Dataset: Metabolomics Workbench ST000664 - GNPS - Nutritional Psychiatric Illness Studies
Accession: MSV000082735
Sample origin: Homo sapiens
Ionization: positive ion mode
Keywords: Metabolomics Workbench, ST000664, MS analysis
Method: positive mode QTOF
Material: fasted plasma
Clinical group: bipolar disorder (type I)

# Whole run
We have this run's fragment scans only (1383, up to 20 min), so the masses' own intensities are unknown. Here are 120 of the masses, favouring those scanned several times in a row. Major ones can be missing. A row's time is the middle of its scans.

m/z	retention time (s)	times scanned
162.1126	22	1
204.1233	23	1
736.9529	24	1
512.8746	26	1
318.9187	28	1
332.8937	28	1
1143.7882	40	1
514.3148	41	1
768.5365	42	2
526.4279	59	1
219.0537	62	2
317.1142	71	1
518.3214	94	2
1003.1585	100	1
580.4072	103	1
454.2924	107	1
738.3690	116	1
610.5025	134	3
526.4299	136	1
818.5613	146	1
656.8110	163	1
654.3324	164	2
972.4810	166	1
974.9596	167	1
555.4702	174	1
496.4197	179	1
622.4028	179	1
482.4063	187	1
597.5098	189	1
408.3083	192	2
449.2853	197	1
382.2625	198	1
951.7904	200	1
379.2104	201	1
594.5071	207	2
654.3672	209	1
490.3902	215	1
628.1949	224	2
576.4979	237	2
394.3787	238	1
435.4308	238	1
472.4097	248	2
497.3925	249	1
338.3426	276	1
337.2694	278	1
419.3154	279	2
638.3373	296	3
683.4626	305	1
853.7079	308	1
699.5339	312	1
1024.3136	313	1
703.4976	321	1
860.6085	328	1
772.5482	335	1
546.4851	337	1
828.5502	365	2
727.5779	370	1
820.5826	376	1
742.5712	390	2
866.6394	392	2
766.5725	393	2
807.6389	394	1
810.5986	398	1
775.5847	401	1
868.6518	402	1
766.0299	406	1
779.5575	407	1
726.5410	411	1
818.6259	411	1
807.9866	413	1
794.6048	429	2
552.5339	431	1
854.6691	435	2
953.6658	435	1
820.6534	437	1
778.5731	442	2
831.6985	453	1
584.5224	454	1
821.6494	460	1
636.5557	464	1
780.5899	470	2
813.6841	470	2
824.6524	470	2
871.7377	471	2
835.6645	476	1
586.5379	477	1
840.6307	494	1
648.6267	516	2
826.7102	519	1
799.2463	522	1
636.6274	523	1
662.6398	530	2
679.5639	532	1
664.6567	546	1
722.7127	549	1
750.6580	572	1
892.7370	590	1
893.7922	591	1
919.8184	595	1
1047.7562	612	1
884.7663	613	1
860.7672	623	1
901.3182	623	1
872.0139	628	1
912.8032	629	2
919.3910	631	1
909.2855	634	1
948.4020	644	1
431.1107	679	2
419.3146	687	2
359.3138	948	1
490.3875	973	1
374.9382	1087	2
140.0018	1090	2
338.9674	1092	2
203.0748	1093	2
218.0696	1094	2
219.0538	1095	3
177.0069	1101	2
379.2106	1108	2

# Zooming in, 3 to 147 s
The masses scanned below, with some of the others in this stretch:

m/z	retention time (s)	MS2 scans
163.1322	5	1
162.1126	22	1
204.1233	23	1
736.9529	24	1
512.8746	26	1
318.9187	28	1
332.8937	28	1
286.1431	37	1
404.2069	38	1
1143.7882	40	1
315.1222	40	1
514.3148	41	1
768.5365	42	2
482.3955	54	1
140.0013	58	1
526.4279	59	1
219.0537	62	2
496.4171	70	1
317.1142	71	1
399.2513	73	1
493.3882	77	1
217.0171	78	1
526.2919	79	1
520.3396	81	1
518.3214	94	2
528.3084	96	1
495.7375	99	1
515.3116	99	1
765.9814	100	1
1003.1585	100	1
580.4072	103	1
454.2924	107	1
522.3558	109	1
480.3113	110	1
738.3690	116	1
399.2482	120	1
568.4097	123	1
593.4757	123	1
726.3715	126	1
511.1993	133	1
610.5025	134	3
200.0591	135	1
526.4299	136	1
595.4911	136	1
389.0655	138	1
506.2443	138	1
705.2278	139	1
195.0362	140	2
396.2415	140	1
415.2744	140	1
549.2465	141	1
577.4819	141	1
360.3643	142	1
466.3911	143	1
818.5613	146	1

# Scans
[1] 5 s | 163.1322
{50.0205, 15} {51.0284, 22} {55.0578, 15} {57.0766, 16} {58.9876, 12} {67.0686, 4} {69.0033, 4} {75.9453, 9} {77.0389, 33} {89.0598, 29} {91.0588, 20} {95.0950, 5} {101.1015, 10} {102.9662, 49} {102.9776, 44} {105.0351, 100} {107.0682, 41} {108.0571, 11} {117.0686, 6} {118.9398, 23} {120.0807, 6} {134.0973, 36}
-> By mass alone: 89.0598 C4H9O2+. Often a marker: 89.0598 (polyethylene glycol unit); isomers are possible.

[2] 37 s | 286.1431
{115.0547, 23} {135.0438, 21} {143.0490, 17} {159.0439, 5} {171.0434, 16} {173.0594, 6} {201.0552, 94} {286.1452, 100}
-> Piperine, C17H19NO3, [M+H]+, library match (level 2). SMILES O=C(C=CC=Cc1ccc2c(c1)OCO2)N1CCCCC1. Class: Alkaloids and derivatives.
Assigned peaks:
115.0547: C9H7+
135.0438: C8H7O2+
143.0490: C10H7O+
159.0439: C10H7O2+
171.0434: C11H7O2+
173.0594: C11H9O2+ (piece *C=CC=Cc1ccc2c(c1)OCO2)
201.0552: C12H9O3+ (piece *C(=O)C=CC=Cc1ccc2c(c1)OCO2)
286.1452: C17H20NO3+ precursor

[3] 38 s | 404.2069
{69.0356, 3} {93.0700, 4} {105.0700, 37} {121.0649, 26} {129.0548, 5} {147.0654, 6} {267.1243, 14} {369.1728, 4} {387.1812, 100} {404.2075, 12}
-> Likely formula C22H26O6 ([M+NH4]+, ion C22H30NO6+).
Ranked candidates for C22H26O6 [M+NH4]+:
Cc1ccc(C2OC3COC(c4ccc(C)cc4)OC3C(C(O)CO)O2)cc1: 0.47
Cc1cccc(C2OC3COC(c4cccc(C)c4)OC3C(C(O)CO)O2)c1: 0.06
Cc1ccccc1C1OC2COC(c3ccccc3C)OC2C(C(O)CO)O1: 0.05
Cc1ccc(C2OCC(C3OC(c4ccc(C)cc4)OC3C(O)CO)O2)cc1: 0.04
other: 0.38
Assigned peaks:
93.0700: C7H9+
105.0700: C8H9+
121.0649: C8H9O+
129.0548: C6H9O3+
147.0654: C6H11O4+
267.1243: C14H19O5+
387.1812: C22H27O6+
404.2075: C22H30NO6+ precursor

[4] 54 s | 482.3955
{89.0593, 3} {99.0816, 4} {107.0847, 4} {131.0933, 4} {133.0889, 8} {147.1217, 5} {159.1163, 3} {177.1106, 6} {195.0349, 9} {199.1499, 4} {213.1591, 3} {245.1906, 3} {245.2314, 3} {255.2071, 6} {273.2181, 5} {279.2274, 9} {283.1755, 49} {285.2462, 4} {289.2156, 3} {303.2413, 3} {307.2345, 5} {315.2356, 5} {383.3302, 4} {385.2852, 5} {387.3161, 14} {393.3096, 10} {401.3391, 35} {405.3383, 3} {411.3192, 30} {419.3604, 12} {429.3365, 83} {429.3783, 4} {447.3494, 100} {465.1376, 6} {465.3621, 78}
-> Candidate ion formulas, none certain: C32H52NO2+ 0.14.

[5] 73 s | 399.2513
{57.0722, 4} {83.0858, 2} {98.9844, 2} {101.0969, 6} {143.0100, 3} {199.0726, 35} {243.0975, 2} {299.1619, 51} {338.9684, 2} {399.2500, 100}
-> Putatively Tri(butoxyethyl)phosphate (C18H39O7P, [M+H]+): CCCCOCCOP(=O)(OCCOCCCC)OCCOCCCC. Class: Organic phosphoric acids and derivatives.
Assigned peaks:
83.0858: C6H11+
98.9844: H4O4P+
101.0969: C6H13O+ (piece *CCOCCCC)
143.0100: C2H8O5P+
199.0726: C6H16O5P+
243.0975: C8H20O6P+
299.1619: C12H28O6P+ (piece *OP(=O)(OCCOCCCC)OCCOCCCC)
399.2500: C18H40O7P+ precursor

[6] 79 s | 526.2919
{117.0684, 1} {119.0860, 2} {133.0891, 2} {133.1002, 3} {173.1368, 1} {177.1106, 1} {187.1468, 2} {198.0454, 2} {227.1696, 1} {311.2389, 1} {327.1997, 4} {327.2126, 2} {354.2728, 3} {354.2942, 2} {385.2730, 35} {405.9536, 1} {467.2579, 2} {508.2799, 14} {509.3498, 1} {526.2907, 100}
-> [M+H]+ of LPE 22:6, C27H44NO7P (rule-based lipid annotation).
Assigned peaks:
119.0860: C9H11+
133.1002: C10H13+
327.1997: C24H25N+•
327.2126: C25H27+
385.2730: C25H37O3+
467.2579: C25H40O6P+
508.2799: C27H43NO6P+
526.2907: C27H45NO7P+ precursor

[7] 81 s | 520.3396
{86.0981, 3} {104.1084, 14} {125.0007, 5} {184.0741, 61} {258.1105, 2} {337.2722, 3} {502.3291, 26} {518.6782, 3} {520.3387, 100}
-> Level 3: LPC 18:2 | C26H50NO7P | [M+H]+.
Assigned peaks:
125.0007: C2H6O4P+
184.0741: C5H15NO4P+
337.2722: C21H37O3+
502.3291: C26H49NO6P+
520.3387: C26H51NO7P+ precursor

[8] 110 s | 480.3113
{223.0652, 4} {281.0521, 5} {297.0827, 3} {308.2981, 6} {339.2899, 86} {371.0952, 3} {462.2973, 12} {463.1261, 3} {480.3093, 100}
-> Likely formula C23H46NO7P ([M+H]+, ion C23H47NO7P+). Class: Glycerophospholipids. A better scan would help confirm this.
Assigned peaks:
339.2899: C21H39O3+
462.2973: C23H45NO6P+
480.3093: C23H47NO7P+ precursor

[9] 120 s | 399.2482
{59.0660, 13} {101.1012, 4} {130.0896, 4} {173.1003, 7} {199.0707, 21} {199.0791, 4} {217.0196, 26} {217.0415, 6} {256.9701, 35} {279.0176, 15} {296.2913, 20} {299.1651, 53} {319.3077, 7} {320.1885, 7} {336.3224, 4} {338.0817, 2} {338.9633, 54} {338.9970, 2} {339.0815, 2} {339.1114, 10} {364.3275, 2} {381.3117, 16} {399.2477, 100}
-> Ion formula probably C18H40O7P+.

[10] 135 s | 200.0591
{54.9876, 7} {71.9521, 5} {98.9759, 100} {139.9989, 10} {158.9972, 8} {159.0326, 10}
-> Likely calcium adduct ion: CaC7H14NO3+.

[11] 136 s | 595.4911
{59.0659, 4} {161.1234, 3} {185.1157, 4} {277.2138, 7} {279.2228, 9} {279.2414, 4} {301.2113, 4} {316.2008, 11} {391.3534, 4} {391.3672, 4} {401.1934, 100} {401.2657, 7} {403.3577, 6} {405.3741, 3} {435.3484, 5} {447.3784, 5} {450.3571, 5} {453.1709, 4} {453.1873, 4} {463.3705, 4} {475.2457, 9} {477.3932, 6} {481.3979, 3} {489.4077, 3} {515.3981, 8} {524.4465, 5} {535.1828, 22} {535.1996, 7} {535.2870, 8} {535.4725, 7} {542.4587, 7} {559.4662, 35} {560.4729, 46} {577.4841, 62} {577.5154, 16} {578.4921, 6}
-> Ion formula probably C36H67O6+. A better scan would help confirm this.

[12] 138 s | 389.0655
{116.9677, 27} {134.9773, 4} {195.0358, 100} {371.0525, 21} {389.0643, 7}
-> Possibly a dimer of the ion at 195.0358.

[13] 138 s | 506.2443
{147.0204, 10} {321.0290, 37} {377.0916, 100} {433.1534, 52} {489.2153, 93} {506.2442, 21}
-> Likely formula C23H38O7P2 ([M+NH4]+, ion C23H42NO7P2+).
Ranked candidates for C23H38O7P2 [M+NH4]+:
CC(C)(C)c1cc(C(C)(C)C)c(OP2OCC3(CO2)COP(=O)(O)OC3)c(C(C)(C)C)c1 (in silico): 0.18
other: 0.82
Assigned peaks:
147.0204: C5H8O3P+
321.0290: C11H15O7P2+
377.0916: C15H23O7P2+
433.1534: C19H31O7P2+
489.2153: C23H39O7P2+
506.2442: C23H42NO7P2+ precursor

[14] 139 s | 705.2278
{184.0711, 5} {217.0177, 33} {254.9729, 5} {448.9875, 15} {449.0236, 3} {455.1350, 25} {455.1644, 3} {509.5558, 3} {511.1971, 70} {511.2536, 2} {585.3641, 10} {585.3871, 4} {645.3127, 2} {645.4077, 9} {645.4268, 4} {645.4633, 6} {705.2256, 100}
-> Candidate ion formulas, none certain: C39H38NaO11+ 0.09.

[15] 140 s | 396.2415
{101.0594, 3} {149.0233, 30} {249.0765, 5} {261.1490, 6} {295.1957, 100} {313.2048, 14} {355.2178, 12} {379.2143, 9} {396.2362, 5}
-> Not annotated.

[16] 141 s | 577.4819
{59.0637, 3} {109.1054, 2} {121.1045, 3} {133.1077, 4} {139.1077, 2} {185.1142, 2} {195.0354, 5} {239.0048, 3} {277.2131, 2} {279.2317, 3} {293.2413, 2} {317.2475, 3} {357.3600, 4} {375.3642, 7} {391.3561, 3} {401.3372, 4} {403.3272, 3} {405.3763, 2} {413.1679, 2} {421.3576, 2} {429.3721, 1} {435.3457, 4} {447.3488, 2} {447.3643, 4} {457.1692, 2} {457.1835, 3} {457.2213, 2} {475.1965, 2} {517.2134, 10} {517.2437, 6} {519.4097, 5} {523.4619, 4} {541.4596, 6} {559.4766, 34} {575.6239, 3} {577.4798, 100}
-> Ion formula probably C36H65O5+.

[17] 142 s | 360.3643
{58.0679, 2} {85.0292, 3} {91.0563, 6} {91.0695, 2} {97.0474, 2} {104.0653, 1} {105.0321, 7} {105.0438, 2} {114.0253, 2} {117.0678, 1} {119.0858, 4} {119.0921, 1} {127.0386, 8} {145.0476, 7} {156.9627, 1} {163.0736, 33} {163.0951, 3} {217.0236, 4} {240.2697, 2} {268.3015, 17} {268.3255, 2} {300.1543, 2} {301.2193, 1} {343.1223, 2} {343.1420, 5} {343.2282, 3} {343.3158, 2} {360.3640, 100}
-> Ion formula probably C25H46N+. A better scan would help confirm this.

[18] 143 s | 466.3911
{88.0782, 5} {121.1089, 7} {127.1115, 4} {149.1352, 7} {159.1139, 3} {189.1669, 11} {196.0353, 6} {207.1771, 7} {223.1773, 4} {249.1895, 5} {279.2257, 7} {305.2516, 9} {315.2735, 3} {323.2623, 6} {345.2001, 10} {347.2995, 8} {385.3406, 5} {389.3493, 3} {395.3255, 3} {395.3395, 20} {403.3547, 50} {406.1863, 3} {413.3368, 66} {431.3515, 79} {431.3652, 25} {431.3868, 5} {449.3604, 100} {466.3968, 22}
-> Ion formula probably C28H52NO4+. A better scan would help confirm this.
Ranked candidates for C28H48O4 [M+NH4]+:
CC(C)CCCC(C)C1CCC2C(CC(=O)O)C(C3(C)CCC(O)CC3=O)CCC2(C)C1: 0.13
other: 0.87
Assigned peaks:
403.3547: C27H47O2+
431.3515: C28H47O3+
449.3604: C28H49O4+

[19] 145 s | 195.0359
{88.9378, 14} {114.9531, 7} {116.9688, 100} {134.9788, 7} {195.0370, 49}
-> Likely inorganic or metal-containing ion.

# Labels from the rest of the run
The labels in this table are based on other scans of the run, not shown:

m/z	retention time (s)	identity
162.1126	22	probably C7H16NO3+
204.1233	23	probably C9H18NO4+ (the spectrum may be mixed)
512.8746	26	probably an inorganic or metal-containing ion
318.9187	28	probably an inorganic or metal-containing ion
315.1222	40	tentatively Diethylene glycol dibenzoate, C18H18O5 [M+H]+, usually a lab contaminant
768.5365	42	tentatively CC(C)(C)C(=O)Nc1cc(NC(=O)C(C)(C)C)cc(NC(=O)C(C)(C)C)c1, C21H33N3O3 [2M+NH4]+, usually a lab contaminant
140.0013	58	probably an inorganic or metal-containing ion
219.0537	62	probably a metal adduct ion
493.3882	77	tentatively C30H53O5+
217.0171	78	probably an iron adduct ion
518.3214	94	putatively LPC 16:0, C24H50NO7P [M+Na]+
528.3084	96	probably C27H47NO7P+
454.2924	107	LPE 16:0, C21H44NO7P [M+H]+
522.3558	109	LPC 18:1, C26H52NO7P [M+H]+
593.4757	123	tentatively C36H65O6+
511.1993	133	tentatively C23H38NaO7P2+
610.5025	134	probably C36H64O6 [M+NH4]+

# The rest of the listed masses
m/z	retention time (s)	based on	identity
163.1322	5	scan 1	unknown
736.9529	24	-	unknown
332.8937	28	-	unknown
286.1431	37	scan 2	putatively Piperine, C17H19NO3 [M+H]+
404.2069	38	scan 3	probably C22H26O6 [M+NH4]+
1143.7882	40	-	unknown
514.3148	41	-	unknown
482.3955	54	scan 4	unknown
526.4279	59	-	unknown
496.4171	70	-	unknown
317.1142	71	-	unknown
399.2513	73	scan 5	putatively Tri(butoxyethyl)phosphate, C18H39O7P [M+H]+, usually a lab contaminant
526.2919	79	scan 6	LPE 22:6, C27H44NO7P [M+H]+
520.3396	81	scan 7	LPC 18:2, C26H50NO7P [M+H]+
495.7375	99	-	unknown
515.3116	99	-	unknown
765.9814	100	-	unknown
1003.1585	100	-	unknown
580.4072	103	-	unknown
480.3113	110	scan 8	probably C23H46NO7P [M+H]+
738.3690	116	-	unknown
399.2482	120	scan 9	tentatively C18H40O7P+
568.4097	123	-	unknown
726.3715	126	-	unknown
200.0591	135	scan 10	probably a calcium adduct ion
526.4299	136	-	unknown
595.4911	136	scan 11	tentatively C36H67O6+
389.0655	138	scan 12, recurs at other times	unknown (perhaps background, or a peak's tail)
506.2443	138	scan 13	probably C23H38O7P2 [M+NH4]+
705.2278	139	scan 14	unknown
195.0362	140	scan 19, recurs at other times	probably an inorganic or metal-containing ion (perhaps background, or a peak's tail)
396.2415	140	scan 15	unknown
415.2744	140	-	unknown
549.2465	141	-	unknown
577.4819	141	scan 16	tentatively C36H65O5+
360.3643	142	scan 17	tentatively C25H46N+
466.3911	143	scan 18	tentatively C28H52NO4+
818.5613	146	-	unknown